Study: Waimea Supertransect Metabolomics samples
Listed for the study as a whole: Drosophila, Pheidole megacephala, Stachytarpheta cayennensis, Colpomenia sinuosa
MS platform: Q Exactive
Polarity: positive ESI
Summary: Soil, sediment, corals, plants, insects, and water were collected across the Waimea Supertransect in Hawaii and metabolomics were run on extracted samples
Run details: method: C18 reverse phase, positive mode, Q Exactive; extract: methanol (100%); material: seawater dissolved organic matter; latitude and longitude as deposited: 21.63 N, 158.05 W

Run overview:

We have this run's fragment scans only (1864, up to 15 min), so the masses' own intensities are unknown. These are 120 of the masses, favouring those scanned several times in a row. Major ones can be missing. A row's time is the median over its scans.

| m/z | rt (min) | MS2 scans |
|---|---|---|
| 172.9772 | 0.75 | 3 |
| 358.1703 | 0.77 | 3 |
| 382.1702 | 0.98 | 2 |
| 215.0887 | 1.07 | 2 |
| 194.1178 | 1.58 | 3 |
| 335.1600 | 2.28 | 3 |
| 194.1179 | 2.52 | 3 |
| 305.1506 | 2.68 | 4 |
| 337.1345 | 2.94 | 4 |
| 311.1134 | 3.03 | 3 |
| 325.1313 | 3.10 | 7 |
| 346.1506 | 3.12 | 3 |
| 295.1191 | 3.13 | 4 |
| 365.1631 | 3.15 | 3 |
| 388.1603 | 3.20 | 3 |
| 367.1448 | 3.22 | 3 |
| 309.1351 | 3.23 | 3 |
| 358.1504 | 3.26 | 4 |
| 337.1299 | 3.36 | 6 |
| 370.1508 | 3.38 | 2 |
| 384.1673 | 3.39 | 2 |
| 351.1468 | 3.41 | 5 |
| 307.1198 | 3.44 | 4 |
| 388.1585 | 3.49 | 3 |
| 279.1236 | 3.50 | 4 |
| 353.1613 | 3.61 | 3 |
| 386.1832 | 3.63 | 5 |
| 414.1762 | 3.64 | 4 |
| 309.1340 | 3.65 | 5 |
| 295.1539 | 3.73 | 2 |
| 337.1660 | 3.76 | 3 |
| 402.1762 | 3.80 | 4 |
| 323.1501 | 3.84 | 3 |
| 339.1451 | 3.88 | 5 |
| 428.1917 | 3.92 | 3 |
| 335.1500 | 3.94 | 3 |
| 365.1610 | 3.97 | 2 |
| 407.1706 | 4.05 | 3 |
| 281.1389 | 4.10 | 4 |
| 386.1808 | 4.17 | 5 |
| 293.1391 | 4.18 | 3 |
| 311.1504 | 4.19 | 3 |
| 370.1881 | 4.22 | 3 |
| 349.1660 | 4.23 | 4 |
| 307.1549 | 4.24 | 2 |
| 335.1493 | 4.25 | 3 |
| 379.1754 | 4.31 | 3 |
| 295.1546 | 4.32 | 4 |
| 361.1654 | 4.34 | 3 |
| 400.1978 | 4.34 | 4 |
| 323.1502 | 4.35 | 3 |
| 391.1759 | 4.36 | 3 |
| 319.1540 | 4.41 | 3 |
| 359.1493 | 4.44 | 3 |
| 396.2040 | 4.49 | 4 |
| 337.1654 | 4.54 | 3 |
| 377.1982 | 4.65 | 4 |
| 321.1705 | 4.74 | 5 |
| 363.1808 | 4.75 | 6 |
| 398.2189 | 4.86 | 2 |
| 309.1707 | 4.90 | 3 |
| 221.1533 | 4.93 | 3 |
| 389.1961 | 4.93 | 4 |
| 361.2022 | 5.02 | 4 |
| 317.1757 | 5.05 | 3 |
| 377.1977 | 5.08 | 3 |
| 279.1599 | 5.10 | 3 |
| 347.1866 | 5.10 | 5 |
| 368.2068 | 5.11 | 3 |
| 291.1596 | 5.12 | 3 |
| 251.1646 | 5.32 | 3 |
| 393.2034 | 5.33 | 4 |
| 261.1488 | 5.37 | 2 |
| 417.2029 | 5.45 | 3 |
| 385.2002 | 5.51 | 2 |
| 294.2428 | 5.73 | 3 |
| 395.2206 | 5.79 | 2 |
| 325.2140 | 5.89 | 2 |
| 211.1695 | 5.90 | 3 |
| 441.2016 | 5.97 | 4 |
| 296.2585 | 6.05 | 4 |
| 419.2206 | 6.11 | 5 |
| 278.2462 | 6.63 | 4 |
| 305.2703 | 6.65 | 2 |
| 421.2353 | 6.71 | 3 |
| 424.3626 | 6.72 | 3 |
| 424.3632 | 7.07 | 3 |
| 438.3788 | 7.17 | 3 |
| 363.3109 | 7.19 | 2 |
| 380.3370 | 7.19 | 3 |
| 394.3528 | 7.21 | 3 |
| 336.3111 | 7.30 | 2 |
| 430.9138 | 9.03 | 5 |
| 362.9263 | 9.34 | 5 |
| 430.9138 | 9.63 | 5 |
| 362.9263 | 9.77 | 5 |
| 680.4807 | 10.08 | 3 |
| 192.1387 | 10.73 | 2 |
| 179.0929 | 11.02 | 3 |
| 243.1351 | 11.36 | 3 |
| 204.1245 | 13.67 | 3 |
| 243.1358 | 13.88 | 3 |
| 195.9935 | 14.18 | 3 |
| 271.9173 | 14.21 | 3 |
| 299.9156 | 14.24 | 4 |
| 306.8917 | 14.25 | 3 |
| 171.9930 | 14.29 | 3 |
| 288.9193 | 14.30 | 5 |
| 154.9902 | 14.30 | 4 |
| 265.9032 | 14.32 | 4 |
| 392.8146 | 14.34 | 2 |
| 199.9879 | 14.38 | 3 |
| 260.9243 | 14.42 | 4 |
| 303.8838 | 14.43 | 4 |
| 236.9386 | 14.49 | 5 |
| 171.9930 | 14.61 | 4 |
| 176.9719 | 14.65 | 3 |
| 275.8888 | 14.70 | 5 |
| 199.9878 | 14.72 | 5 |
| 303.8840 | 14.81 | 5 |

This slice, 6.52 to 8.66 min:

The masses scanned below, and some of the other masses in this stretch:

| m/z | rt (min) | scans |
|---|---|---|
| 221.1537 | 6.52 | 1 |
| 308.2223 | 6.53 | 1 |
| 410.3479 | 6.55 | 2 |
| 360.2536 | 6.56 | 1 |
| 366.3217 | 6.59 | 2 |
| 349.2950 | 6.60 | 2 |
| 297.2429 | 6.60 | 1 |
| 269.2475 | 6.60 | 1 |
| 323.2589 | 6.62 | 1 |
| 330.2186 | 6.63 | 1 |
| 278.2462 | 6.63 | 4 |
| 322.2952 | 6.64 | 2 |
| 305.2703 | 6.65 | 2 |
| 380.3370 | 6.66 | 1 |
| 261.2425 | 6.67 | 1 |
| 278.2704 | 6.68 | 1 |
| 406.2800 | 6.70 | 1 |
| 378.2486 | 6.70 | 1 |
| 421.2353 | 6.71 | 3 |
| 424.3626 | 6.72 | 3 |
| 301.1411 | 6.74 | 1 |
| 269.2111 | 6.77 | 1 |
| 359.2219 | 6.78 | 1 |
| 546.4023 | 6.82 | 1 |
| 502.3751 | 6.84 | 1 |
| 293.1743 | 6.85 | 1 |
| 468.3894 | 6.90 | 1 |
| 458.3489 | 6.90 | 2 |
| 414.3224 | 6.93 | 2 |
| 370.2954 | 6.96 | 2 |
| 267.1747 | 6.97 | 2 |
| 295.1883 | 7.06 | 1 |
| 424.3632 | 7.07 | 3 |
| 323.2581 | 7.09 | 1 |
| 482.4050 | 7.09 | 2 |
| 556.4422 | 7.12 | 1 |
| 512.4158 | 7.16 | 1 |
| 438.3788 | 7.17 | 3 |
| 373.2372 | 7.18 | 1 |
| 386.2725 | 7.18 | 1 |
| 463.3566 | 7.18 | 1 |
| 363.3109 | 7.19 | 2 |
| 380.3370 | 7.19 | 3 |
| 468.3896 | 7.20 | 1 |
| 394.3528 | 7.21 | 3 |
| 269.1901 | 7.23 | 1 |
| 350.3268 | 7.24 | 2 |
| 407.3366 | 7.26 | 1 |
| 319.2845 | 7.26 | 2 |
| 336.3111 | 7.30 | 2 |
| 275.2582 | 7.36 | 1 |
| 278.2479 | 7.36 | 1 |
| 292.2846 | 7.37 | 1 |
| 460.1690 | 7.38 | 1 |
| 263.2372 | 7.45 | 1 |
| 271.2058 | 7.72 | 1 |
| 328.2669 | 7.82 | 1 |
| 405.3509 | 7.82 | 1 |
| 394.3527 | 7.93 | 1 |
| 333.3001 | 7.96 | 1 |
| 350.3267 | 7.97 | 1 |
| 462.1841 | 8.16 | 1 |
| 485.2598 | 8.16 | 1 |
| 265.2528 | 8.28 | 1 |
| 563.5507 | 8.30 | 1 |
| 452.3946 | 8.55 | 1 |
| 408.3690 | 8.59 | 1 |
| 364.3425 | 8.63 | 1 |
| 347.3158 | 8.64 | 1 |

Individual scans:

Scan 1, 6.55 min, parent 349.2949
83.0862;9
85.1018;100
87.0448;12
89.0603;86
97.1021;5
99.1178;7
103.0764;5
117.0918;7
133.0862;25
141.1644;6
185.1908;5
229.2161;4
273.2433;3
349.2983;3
Likely formula C19H40O5 ([M+H]+, ion C19H41O5+). Confidence 1.00.
Structure candidates for C19H40O5 [M+H]+, most likely first: CCCCCCCCCCOCCOCCOCCOCC(C)O (in silico): 0.08 | CCCCCCCCCCOCC(C)OCCOCCOCCO (in silico): 0.03 | CCCCCCCCCCOCCOCCOCCOCCCO (in silico): 0.03 | other: 0.86
Peaks: 83.0862 C6H11+ | 85.1018 C6H13+ | 87.0448 C4H7O2+ | 97.1021 C7H13+ | 99.1178 C7H15+ | 103.0764 C5H11O2+ | 117.0918 C6H13O2+ | 141.1644 C10H21+ | 185.1908 C12H25O+ | 349.2983 precursor

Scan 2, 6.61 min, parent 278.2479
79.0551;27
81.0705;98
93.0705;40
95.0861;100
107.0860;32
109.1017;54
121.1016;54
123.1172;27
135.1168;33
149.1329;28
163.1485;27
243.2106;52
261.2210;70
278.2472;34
Likely the lipid FA 18:3 amide (C18H31NO, [M+H]+). Confidence 0.77.
Peaks: 79.0551 C6H7+ | 81.0705 C6H9+ | 93.0705 C7H9+ | 95.0861 C7H11+ | 107.0860 C8H11+ | 109.1017 C8H13+ | 121.1016 C9H13+ | 123.1172 C9H15+ | 135.1168 C10H15+ | 149.1329 C11H17+ | 163.1485 C12H19+ | 243.2106 C18H27+ | 261.2210 C18H29O+ | 278.2472 precursor

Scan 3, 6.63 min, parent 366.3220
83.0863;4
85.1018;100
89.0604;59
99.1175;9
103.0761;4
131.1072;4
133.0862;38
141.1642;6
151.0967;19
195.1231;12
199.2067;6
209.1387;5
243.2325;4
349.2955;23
Comes out with scan 1, and together they fit one molecule, C19H40O5, as [M+H]+ there and [M+NH4]+ here. That would make the ion C19H44NO5+.
Peaks: 83.0863 C6H11+ | 85.1018 C6H13+ | 99.1175 C7H15+ | 103.0761 C5H11O2+ | 141.1642 C10H21+ | 151.0967 C6H15O4+ | 195.1231 C8H19O5+ | 199.2067 C13H27O+ | 209.1387 C9H21O5+ | 349.2955 C19H41O5+

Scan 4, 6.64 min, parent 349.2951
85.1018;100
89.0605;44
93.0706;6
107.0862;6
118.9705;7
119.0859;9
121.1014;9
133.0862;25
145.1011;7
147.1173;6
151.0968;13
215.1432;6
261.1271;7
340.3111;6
Composition C19H41O5+; not identified further. Confidence 1.00.
Peaks: 85.1018 C6H13+ | 93.0706 C7H9+ | 107.0862 C8H11+ | 119.0859 C9H11+ | 121.1014 C9H13+ | 145.1011 C11H13+ | 147.1173 C11H15+ | 151.0968 C6H15O4+

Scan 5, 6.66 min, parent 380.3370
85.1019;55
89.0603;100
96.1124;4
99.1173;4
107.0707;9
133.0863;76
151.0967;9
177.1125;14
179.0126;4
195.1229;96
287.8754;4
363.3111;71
Likely 3,6,9,12-Tetraoxatetracosan-1-ol, CCCCCCCCCCCCOCCOCCOCCOCCO or a close isomer (C20H42O5, [M+NH4]+). Confidence 0.83.
Peaks: 85.1019 C6H13+ | 99.1173 C7H15+ | 107.0707 C4H11O3+ | 151.0967 C6H15O4+ | 195.1229 C8H19O5+ | 363.3111 C20H43O5+

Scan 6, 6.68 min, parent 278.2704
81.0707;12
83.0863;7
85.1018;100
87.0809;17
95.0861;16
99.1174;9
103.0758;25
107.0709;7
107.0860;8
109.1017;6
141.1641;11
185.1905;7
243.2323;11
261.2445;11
Likely formula C15H32O3 ([M+NH4]+, ion C15H36NO3+). Confidence 0.82.
Structure candidates for C15H32O3 [M+NH4]+, most likely first: CCCCCCCCCCOCCOCC(C)O (in silico): 0.19 | other: 0.81
Peaks: 81.0707 C6H9+ | 83.0863 C6H11+ | 85.1018 C6H13+ | 87.0809 C5H11O+ | 95.0861 C7H11+ | 99.1174 C7H15+ | 103.0758 C5H11O2+ | 107.0709 C4H11O3+ | 107.0860 C8H11+ | 109.1017 C8H13+ | 141.1641 C10H21+ | 185.1905 C12H25O+ | 243.2323 C15H31O2+ | 261.2445 C15H33O3+

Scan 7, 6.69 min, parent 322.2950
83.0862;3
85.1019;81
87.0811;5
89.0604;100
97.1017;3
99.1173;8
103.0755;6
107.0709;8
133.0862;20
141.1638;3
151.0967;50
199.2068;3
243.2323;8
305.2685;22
Likely formula C17H36O4 ([M+NH4]+, ion C17H40NO4+). Confidence 0.95. Likely class: Organooxygen compounds.
Structure candidates for C17H36O4 [M+NH4]+, most likely first: 2-[2-(2-undecoxyethoxy)ethoxy]ethanol, CCCCCCCCCCCOCCOCCOCCO: 0.21 | other: 0.79
Peaks: 85.1019 C6H13+ | 87.0811 C5H11O+ | 99.1173 C7H15+ | 103.0755 C5H11O2+ | 107.0709 C4H11O3+ | 151.0967 C6H15O4+ | 243.2323 C15H31O2+ | 305.2685 C17H37O4+

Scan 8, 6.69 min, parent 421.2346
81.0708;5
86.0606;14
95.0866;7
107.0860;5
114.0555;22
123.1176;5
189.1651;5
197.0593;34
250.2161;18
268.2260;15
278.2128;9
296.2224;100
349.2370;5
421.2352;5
Tentative composition C25H34NaO4+. This ion alone may not settle the call. Some main peaks are unassigned, so the spectrum may be mixed.

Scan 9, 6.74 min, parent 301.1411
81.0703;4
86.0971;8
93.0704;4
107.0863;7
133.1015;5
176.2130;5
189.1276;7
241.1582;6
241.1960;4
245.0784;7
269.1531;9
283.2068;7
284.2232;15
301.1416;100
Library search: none. Formula: undetermined. Precursor loses C4H8 to 245.0784. Low-mass fragments fit 133.1015 C10H13+, 107.0863 C8H11+, 93.0704 C7H9+, 86.0971 C5H12N+, 81.0703 C6H9+. Often a marker: 86.0971 (leucine or isoleucine immonium); isomers are possible.

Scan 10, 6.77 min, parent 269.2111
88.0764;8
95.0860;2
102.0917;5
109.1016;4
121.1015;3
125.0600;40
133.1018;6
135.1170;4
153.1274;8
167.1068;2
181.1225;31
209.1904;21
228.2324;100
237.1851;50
Likely formula C16H28O3 ([M+H]+, ion C16H29O3+). Confidence 0.85.
Peaks: 125.0600 C7H9O2+ | 133.1018 C10H13+ | 153.1274 C10H17O+ | 181.1225 C11H17O2+ | 209.1904 C14H25O+ | 237.1851 C15H25O2+

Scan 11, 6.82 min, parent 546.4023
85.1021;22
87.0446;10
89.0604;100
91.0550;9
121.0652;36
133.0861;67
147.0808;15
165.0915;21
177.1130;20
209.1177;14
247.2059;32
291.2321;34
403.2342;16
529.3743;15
Tentatively CCCCCCCCCc1ccc(OCCOCCOCCOCCOCCOCCOCCO)cc1 or a related isomer (C29H52O8, [M+NH4]+). Confidence 0.52. Likely class: Benzene and substituted derivatives.
Structure candidates for C29H52O8 [M+NH4]+, most likely first: CCCCCCCCCc1ccc(OCCOCCOCCOCCOCCOCCOCCO)cc1: 0.22 | CCCCCCC(C)(C)c1ccc(OCCOCCOCCOCCOCCOCCOCCO)cc1: 0.18 | other: 0.60
Peaks: 85.1021 C6H13+ | 87.0446 C4H7O2+ | 91.0550 C7H7+ | 121.0652 C8H9O+ | 147.0808 C10H11O+ | 165.0915 C10H13O2+ | 209.1177 C12H17O3+ | 247.2059 C17H27O+ | 291.2321 C19H31O2+ | 403.2342 C20H35O8+ | 529.3743 C29H53O8+

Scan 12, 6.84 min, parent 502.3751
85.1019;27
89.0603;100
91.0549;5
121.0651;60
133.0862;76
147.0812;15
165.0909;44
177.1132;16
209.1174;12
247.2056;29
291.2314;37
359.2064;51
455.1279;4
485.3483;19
Likely formula C27H48O7 ([M+NH4]+, ion C27H52NO7+). Confidence 0.99. Likely class: Benzene and substituted derivatives.
Structure candidates for C27H48O7 [M+NH4]+, most likely first: CCCCCCC(C)(C)c1ccc(OCCOCCOCCOCCOCCOCCO)cc1: 0.21 | CCCCCCCCCc1ccc(OCCOCCOCCOCCOCCOCCO)cc1: 0.14 | other: 0.65
Peaks: 85.1019 C6H13+ | 91.0549 C7H7+ | 121.0651 C8H9O+ | 147.0812 C10H11O+ | 165.0909 C10H13O2+ | 209.1174 C12H17O3+ | 247.2056 C17H27O+ | 359.2064 C18H31O7+ | 485.3483 C27H49O7+

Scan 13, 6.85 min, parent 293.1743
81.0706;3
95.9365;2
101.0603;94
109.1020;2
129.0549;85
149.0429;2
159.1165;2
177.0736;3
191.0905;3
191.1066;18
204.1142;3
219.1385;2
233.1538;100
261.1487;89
Likely formula C17H24O4 ([M+H]+, ion C17H25O4+). Confidence 1.00.
Structure candidates for C17H24O4 [M+H]+, most likely first: COC(=O)CCCC(=O)c1cc(C(C)C)c(OC)cc1C: 0.11 | methyl 5-(4-ethoxy-2,3,6-trimethylphenyl)-5-oxopentanoate, CCOc1cc(C)c(C(=O)CCCC(=O)OC)c(C)c1C: 0.06 | other: 0.83
Peaks: 101.0603 C5H9O2+ | 129.0549 C6H9O3+ | 191.1066 C12H15O2+ | 233.1538 C15H21O2+ | 261.1487 C16H21O3+

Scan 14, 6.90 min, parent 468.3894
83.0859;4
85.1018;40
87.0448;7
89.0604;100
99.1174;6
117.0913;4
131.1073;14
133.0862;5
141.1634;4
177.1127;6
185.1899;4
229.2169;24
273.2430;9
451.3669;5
Likely formula C24H50O7 ([M+NH4]+, ion C24H54NO7+). Confidence 0.98.
Peaks: 83.0859 C6H11+ | 85.1018 C6H13+ | 87.0448 C4H7O2+ | 99.1174 C7H15+ | 117.0913 C6H13O2+ | 131.1073 C7H15O2+ | 229.2169 C14H29O2+ | 451.3669 C24H51O7+

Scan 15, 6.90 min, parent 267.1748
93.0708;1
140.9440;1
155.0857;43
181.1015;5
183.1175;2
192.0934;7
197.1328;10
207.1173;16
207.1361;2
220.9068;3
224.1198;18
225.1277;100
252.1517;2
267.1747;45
Composition C19H23O+; not identified further. Confidence 1.00.
Peaks: 155.0857 C12H11+ | 181.1015 C14H13+ | 197.1328 C15H17+ | 207.1173 C16H15+ | 224.1198 C16H16O+• | 225.1277 C16H17O+ | 267.1747 precursor

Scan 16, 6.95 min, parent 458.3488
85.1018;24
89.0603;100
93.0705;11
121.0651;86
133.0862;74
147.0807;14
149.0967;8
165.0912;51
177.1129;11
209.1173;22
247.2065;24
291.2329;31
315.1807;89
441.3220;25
Likely formula C25H44O6 ([M+NH4]+, ion C25H48NO6+). Confidence 1.00.
Structure candidates for C25H44O6 [M+NH4]+, most likely first: CCCCCCC(C)(C)c1ccc(OCCOCCOCCOCCOCCO)cc1: 0.28 | CCCCCCCCCc1ccc(OCCOCCOCCOCCOCCO)cc1: 0.14 | other: 0.58
Peaks: 85.1018 C6H13+ | 93.0705 C7H9+ | 121.0651 C8H9O+ | 147.0807 C10H11O+ | 149.0967 C10H13O+ | 165.0912 C10H13O2+ | 209.1173 C12H17O3+ | 247.2065 C17H27O+ | 315.1807 C16H27O6+ | 441.3220 C25H45O6+

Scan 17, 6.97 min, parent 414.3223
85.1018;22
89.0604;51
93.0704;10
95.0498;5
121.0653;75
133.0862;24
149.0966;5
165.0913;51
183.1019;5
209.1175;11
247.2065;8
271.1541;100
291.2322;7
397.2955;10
Likely formula C23H40O5 ([M+NH4]+, ion C23H44NO5+). Confidence 1.00.
Peaks: 85.1018 C6H13+ | 93.0704 C7H9+ | 95.0498 C6H7O+ | 121.0653 C8H9O+ | 149.0966 C10H13O+ | 165.0913 C10H13O2+ | 183.1019 C10H15O3+ | 209.1175 C12H17O3+ | 271.1541 C14H23O5+ | 397.2955 C23H41O5+

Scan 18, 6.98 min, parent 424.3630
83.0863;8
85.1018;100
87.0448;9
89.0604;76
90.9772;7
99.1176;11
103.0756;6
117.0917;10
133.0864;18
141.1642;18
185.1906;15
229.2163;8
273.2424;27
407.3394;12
Tentatively Laureth-5, CCCCCCCCCCCCOCCOCCOCCOCCOCCO or a related isomer (C22H46O6, [M+NH4]+). Confidence 0.70.
Peaks: 83.0863 C6H11+ | 85.1018 C6H13+ | 87.0448 C4H7O2+ | 99.1176 C7H15+ | 103.0756 C5H11O2+ | 117.0917 C6H13O2+ | 141.1642 C10H21+ | 185.1906 C12H25O+ | 229.2163 C14H29O2+ | 407.3394 C22H47O6+

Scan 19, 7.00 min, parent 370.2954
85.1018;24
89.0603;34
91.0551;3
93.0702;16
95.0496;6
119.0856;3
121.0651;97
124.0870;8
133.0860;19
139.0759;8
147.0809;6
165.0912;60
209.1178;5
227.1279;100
Likely formula C21H36O4 ([M+NH4]+, ion C21H40NO4+). Confidence 0.99.
Structure candidates for C21H36O4 [M+NH4]+, most likely first: CCCCCCC(C)(C)c1ccc(OCCOCCOCCO)cc1: 0.29 | other: 0.71
Peaks: 85.1018 C6H13+ | 93.0702 C7H9+ | 95.0496 C6H7O+ | 121.0651 C8H9O+ | 139.0759 C8H11O2+ | 147.0809 C10H11O+ | 165.0912 C10H13O2+ | 227.1279 C12H19O4+

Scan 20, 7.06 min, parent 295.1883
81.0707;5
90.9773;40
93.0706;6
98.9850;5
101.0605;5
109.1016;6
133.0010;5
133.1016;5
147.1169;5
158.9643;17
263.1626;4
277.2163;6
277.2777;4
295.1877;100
Composition C15H28NaO4+; not identified further. This ion alone may not settle the call.

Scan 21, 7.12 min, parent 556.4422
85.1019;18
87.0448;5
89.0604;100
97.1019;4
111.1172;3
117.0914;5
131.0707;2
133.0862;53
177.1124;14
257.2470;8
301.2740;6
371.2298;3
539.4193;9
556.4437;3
Tentatively Octaethylene glycol monododecyl ether, CCCCCCCCCCCCOCCOCCOCCOCCOCCOCCOCCOCCO or a related isomer (C28H58O9, [M+NH4]+). Confidence 0.58.
Peaks: 85.1019 C6H13+ | 87.0448 C4H7O2+ | 89.0604 C4H9O2+ | 117.0914 C6H13O2+ | 133.0862 C6H13O3+ | 177.1124 C8H17O4+ | 301.2740 C18H37O3+ | 539.4193 C28H59O9+ | 556.4437 precursor

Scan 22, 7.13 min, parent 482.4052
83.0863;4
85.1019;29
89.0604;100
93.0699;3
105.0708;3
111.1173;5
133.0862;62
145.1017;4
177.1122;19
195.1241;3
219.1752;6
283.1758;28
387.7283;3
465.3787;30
Likely formula C25H52O7 ([M+NH4]+, ion C25H56NO7+). Confidence 0.89.
Structure candidates for C25H52O7 [M+NH4]+, most likely first: CCCCCCCCCCCCCOCCOCCOCCOCCOCCOCCO: 0.28 | CCCCCCCCCCCC(C)OCCOCCOCCOCCOCCOCCO (in silico): 0.06 | other: 0.66
Peaks: 85.1019 C6H13+ | 111.1173 C8H15+ | 145.1017 C11H13+ | 219.1752 C15H23O+ | 283.1758 C12H27O7+ | 465.3787 C25H53O7+

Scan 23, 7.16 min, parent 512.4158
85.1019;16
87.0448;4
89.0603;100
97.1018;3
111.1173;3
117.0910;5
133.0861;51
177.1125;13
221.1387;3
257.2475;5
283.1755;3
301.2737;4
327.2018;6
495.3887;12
Likely Dodecylheptaglycol, CCCCCCCCCCCCOCCOCCOCCOCCOCCOCCOCCO or a close isomer (C26H54O8, [M+NH4]+). Confidence 0.70. Likely class: Organooxygen compounds.
Peaks: 85.1019 C6H13+ | 87.0448 C4H7O2+ | 89.0603 C4H9O2+ | 117.0910 C6H13O2+ | 133.0861 C6H13O3+ | 177.1125 C8H17O4+ | 257.2475 C16H33O2+ | 327.2018 C14H31O8+ | 495.3887 C26H55O8+

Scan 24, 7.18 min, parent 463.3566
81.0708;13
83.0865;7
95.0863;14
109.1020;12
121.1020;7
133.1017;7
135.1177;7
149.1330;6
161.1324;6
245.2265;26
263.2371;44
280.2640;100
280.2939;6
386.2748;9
Tentative composition C32H47O2+. This ion alone may not settle the call. Confidence 0.58.
Peaks: 81.0708 C6H9+ | 83.0865 C6H11+ | 95.0863 C7H11+ | 109.1020 C8H13+ | 121.1020 C9H13+ | 133.1017 C10H13+ | 135.1177 C10H15+ | 149.1330 C11H17+ | 161.1324 C12H17+ | 245.2265 C18H29+ | 263.2371 C18H31O+

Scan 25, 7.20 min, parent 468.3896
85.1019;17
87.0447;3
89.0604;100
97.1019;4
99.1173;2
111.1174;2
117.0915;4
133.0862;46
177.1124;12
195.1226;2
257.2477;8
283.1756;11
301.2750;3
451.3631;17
Likely formula C24H50O7 ([M+NH4]+, ion C24H54NO7+). Confidence 0.82.
Structure candidates for C24H50O7 [M+NH4]+, most likely first: Hexaethylene glycol monododecyl ether, CCCCCCCCCCCCOCCOCCOCCOCCOCCOCCO: 0.38 | CCCCCCCCCCC(C)OCCOCCOCCOCCOCCOCCO (in silico): 0.05 | other: 0.57
Peaks: 85.1019 C6H13+ | 257.2477 C16H33O2+ | 283.1756 C12H27O7+ | 451.3631 C24H51O7+

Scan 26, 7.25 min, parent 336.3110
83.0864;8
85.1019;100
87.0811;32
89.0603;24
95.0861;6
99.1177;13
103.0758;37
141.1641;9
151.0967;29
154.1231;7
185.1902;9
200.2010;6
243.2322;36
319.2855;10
Tentatively Triethylene Glycol Monododecyl Ether, CCCCCCCCCCCCOCCOCCOCCO or a related isomer (C18H38O4, [M+NH4]+). Confidence 0.59.
Peaks: 83.0864 C6H11+ | 85.1019 C6H13+ | 87.0811 C5H11O+ | 95.0861 C7H11+ | 99.1177 C7H15+ | 103.0758 C5H11O2+ | 141.1641 C10H21+ | 151.0967 C6H15O4+ | 154.1231 C9H16NO+ | 243.2322 C15H31O2+ | 319.2855 C18H39O4+

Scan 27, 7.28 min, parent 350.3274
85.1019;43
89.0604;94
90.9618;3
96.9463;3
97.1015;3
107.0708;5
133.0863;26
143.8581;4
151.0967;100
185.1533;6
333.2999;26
Tentatively 2-[2-(2-tridecoxyethoxy)ethoxy]ethanol, CCCCCCCCCCCCCOCCOCCOCCO or a related isomer (C19H40O4, [M+NH4]+). Confidence 0.57.
Peaks: 85.1019 C6H13+ | 107.0708 C4H11O3+ | 151.0967 C6H15O4+ | 333.2999 C19H41O4+

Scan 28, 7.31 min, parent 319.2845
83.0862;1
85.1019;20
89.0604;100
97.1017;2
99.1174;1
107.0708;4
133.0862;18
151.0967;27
Comes out with scan 26, and the two masses fit one molecule, C18H38O4, as [M+NH4]+ there and [M+H]+ here. Neutral formula C18H38O4 ([M+H]+); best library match Triethylene Glycol Monododecyl Ether, SMILES CCCCCCCCCCCCOCCOCCOCCO. The spectrum does not place double bonds or branches.
Peaks: 85.1019 C6H13+ | 97.1017 C7H13+ | 99.1174 C7H15+ | 107.0708 C4H11O3+ | 151.0967 C6H15O4+

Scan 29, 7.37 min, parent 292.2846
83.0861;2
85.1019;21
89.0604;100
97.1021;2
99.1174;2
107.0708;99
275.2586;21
Tentatively 2-(2-dodecoxyethoxy)ethanol, CCCCCCCCCCCCOCCOCCO or a related isomer (C16H34O3, [M+NH4]+). Confidence 0.54. Likely class: Organooxygen compounds.
Peaks: 85.1019 C6H13+ | 107.0708 C4H11O3+ | 275.2586 C16H35O3+

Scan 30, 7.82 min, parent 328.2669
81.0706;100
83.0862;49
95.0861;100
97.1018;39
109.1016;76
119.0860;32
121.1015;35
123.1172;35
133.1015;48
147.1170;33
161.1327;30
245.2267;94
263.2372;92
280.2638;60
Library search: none. Tentative formulas, best first: C19H38NOS+, score 0.31. Precursor loses CH4S to 280.2638. Low-mass fragments fit 123.1172 C9H15+, 121.1015 C9H13+, 119.0860 C9H11+, 109.1016 C8H13+, 97.1018 C7H13+, 95.0861 C7H11+, 83.0862 C6H11+, 81.0706 C6H9+.

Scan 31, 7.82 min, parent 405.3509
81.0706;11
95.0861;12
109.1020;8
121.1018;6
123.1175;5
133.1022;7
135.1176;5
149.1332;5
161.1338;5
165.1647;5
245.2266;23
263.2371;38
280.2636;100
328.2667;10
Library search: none. Formula: undetermined. Low-mass fragments fit 161.1338 C12H17+, 149.1332 C11H17+, 133.1022 C10H13+, 123.1175 C9H15+, 121.1018 C9H13+, 109.1020 C8H13+, 95.0861 C7H11+, 81.0706 C6H9+.

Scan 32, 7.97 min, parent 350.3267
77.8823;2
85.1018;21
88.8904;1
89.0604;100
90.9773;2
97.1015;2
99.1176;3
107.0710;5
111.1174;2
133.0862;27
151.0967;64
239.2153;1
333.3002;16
Tentatively 2-[2-(2-tridecoxyethoxy)ethoxy]ethanol, CCCCCCCCCCCCCOCCOCCOCCO or a related isomer (C19H40O4, [M+NH4]+). Confidence 0.56.
Peaks: 85.1018 C6H13+ | 107.0710 C4H11O3+ | 151.0967 C6H15O4+ | 333.3002 C19H41O4+

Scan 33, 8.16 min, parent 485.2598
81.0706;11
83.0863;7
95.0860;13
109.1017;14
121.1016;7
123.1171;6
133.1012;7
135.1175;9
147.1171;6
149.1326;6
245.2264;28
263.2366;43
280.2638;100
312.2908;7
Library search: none. Formula: undetermined. Low-mass fragments fit 149.1326 C11H17+, 147.1171 C11H15+, 135.1175 C10H15+, 133.1012 C10H13+, 123.1171 C9H15+, 121.1016 C9H13+, 109.1017 C8H13+, 95.0860 C7H11+, 83.0863 C6H11+, 81.0706 C6H9+.

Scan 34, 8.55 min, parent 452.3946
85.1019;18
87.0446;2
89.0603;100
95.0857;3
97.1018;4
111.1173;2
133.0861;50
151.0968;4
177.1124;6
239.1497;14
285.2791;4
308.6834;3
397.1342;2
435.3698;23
Tentatively CCCCCCCCCCCCCCOCCOCCOCCOCCOCCO or a related isomer (C24H50O6, [M+NH4]+). Confidence 0.54. Likely class: Organooxygen compounds.
Peaks: 85.1019 C6H13+ | 97.1018 C7H13+ | 239.1497 C10H23O6+ | 435.3698 C24H51O6+

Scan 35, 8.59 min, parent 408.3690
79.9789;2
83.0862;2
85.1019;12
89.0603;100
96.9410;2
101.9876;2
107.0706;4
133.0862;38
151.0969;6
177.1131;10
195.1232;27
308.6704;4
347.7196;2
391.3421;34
Tentatively 2-[2-[2-(2-tetradecoxyethoxy)ethoxy]ethoxy]ethanol, CCCCCCCCCCCCCCOCCOCCOCCOCCO or a related isomer (C22H46O5, [M+NH4]+). Confidence 0.68.
Peaks: 85.1019 C6H13+ | 107.0706 C4H11O3+ | 151.0969 C6H15O4+ | 195.1232 C8H19O5+ | 391.3421 C22H47O5+

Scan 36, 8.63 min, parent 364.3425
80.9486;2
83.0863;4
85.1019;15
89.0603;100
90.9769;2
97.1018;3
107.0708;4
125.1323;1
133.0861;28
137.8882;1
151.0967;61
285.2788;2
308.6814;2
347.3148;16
Tentatively 2-[2-(2-tetradecoxyethoxy)ethoxy]ethanol, CCCCCCCCCCCCCCOCCOCCOCCO or a related isomer (C20H42O4, [M+NH4]+). Confidence 0.61.
Peaks: 85.1019 C6H13+ | 107.0708 C4H11O3+ | 151.0967 C6H15O4+

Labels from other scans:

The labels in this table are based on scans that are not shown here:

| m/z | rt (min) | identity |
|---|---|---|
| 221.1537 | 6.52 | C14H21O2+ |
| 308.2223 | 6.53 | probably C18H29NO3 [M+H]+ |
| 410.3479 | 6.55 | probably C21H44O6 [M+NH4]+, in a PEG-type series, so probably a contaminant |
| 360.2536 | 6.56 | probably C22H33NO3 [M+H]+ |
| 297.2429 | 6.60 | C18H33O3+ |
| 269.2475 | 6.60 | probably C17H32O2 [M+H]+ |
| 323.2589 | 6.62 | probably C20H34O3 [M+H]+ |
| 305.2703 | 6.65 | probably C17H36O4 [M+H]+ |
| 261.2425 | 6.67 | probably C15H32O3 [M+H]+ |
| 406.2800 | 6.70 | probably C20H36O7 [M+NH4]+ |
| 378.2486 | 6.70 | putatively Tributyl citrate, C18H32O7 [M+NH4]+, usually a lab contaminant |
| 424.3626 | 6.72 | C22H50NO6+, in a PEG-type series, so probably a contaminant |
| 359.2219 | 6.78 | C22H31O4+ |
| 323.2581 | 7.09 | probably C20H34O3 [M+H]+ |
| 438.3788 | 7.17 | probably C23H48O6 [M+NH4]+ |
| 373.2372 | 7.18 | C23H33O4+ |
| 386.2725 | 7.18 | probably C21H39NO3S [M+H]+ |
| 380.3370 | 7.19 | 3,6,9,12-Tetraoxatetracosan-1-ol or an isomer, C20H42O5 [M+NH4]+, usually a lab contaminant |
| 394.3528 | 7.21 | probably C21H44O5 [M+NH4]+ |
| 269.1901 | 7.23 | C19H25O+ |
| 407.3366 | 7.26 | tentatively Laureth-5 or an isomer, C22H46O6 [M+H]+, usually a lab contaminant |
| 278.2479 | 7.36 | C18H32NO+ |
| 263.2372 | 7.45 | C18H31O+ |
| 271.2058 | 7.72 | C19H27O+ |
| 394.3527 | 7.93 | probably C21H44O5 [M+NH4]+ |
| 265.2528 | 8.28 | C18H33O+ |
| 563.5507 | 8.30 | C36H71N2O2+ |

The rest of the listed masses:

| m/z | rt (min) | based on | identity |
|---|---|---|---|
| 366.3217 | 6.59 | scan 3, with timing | probably [M+NH4]+ of the molecule that gives 349.2950 (C19H40O5) |
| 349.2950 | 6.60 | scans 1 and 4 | probably C19H40O5 [M+H]+ |
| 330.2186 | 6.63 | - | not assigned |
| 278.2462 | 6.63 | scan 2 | likely FA 18:3 amide, C18H31NO [M+H]+ |
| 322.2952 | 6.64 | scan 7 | probably C17H36O4 [M+NH4]+, in a PEG-type series, so probably a contaminant |
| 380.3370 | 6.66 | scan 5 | likely 3,6,9,12-Tetraoxatetracosan-1-ol or an isomer, C20H42O5 [M+NH4]+, usually a lab contaminant |
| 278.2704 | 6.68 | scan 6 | probably C15H32O3 [M+NH4]+, in a PEG-type series, so probably a contaminant |
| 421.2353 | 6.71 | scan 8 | tentatively C25H34NaO4+ (the spectrum may be mixed) |
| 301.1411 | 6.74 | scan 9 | not assigned |
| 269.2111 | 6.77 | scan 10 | probably C16H28O3 [M+H]+ |
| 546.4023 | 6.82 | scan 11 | tentatively CCCCCCCCCc1ccc(OCCOCCOCCOCCOCCOCCOCCO)cc1 or an isomer, C29H52O8 [M+NH4]+, usually a lab contaminant |
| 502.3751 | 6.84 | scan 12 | probably C27H48O7 [M+NH4]+, in a PEG-type series, so probably a contaminant |
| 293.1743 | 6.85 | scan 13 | probably C17H24O4 [M+H]+ |
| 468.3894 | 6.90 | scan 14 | probably C24H50O7 [M+NH4]+, in a PEG-type series, so probably a contaminant |
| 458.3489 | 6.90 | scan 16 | probably C25H44O6 [M+NH4]+, in a PEG-type series, so probably a contaminant |
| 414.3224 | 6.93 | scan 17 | probably C23H40O5 [M+NH4]+, in a PEG-type series, so probably a contaminant |
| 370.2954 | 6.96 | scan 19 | probably C21H36O4 [M+NH4]+, in a PEG-type series, so probably a contaminant |
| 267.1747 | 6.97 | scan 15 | C19H23O+ |
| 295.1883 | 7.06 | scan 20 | probably C15H28NaO4+ |
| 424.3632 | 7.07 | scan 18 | tentatively Laureth-5 or an isomer, C22H46O6 [M+NH4]+, usually a lab contaminant |
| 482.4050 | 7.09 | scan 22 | probably C25H52O7 [M+NH4]+ |
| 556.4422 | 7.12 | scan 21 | tentatively Octaethylene glycol monododecyl ether or an isomer, C28H58O9 [M+NH4]+, usually a lab contaminant |
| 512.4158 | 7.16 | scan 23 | likely Dodecylheptaglycol or an isomer, C26H54O8 [M+NH4]+, usually a lab contaminant |
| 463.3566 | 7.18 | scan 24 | tentatively C32H47O2+ |
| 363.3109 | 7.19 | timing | probably [M+H]+ of the molecule that gives 380.3370 (3,6,9,12-Tetraoxatetracosan-1-ol or an isomer), usually a lab contaminant |
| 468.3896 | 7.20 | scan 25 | probably C24H50O7 [M+NH4]+, in a PEG-type series, so probably a contaminant |
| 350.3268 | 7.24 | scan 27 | tentatively 2-[2-(2-tridecoxyethoxy)ethoxy]ethanol or an isomer, C19H40O4 [M+NH4]+, usually a lab contaminant |
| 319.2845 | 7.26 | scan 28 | putatively Triethylene Glycol Monododecyl Ether or an isomer, C18H38O4 [M+H]+, usually a lab contaminant |
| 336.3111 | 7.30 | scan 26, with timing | probably [M+NH4]+ of the molecule that gives 319.2845 (putatively Triethylene Glycol Monododecyl Ether or an isomer), usually a lab contaminant |
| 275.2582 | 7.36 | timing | probably [M+H]+ of the molecule that gives 292.2846 (tentatively 2-(2-dodecoxyethoxy)ethanol or an isomer), usually a lab contaminant |
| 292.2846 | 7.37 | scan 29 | tentatively 2-(2-dodecoxyethoxy)ethanol or an isomer, C16H34O3 [M+NH4]+, usually a lab contaminant |
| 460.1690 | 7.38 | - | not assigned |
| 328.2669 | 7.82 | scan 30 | not assigned |
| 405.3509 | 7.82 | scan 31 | not assigned |
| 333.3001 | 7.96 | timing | probably [M+H]+ of the molecule that gives 350.3267 (tentatively 2-[2-(2-tridecoxyethoxy)ethoxy]ethanol or an isomer), usually a lab contaminant |
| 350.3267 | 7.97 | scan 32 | tentatively 2-[2-(2-tridecoxyethoxy)ethoxy]ethanol or an isomer, C19H40O4 [M+NH4]+, usually a lab contaminant |
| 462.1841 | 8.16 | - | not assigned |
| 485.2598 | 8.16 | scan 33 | not assigned |
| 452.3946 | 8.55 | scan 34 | tentatively CCCCCCCCCCCCCCOCCOCCOCCOCCOCCO or an isomer, C24H50O6 [M+NH4]+, usually a lab contaminant |
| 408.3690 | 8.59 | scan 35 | tentatively 2-[2-[2-(2-tetradecoxyethoxy)ethoxy]ethoxy]ethanol or an isomer, C22H46O5 [M+NH4]+, usually a lab contaminant |
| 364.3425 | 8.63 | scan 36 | tentatively 2-[2-(2-tetradecoxyethoxy)ethoxy]ethanol or an isomer, C20H42O4 [M+NH4]+, usually a lab contaminant |
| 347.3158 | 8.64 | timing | probably [M+H]+ of the molecule that gives 364.3425 (tentatively 2-[2-(2-tetradecoxyethoxy)ethoxy]ethanol or an isomer), usually a lab contaminant |

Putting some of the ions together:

- At 6.60 min, 2 masses probably come from one molecule, C19H40O5: 349.2950 [M+H]+ and 366.3217 [M+NH4]+.
- At 7.19 min, 2 masses probably come from one molecule, 3,6,9,12-Tetraoxatetracosan-1-ol or an isomer (C20H42O5), usually a lab contaminant: 380.3370 [M+NH4]+ and 363.3109 [M+H]+.
- At 7.26 min, 2 masses probably come from one molecule, putatively Triethylene Glycol Monododecyl Ether or an isomer (C18H38O4), usually a lab contaminant: 319.2845 [M+H]+ and 336.3111 [M+NH4]+.
- At 7.37 min, 2 masses probably come from one molecule, tentatively 2-(2-dodecoxyethoxy)ethanol or an isomer (C16H34O3), usually a lab contaminant: 292.2846 [M+NH4]+ and 275.2582 [M+H]+.
- At 7.97 min, 2 masses probably come from one molecule, tentatively 2-[2-(2-tridecoxyethoxy)ethoxy]ethanol or an isomer (C19H40O4), usually a lab contaminant: 350.3267 [M+NH4]+ and 333.3001 [M+H]+.
- At 8.63 min, 2 masses probably come from one molecule, tentatively 2-[2-(2-tetradecoxyethoxy)ethoxy]ethanol or an isomer (C20H42O4), usually a lab contaminant: 364.3425 [M+NH4]+ and 347.3158 [M+H]+.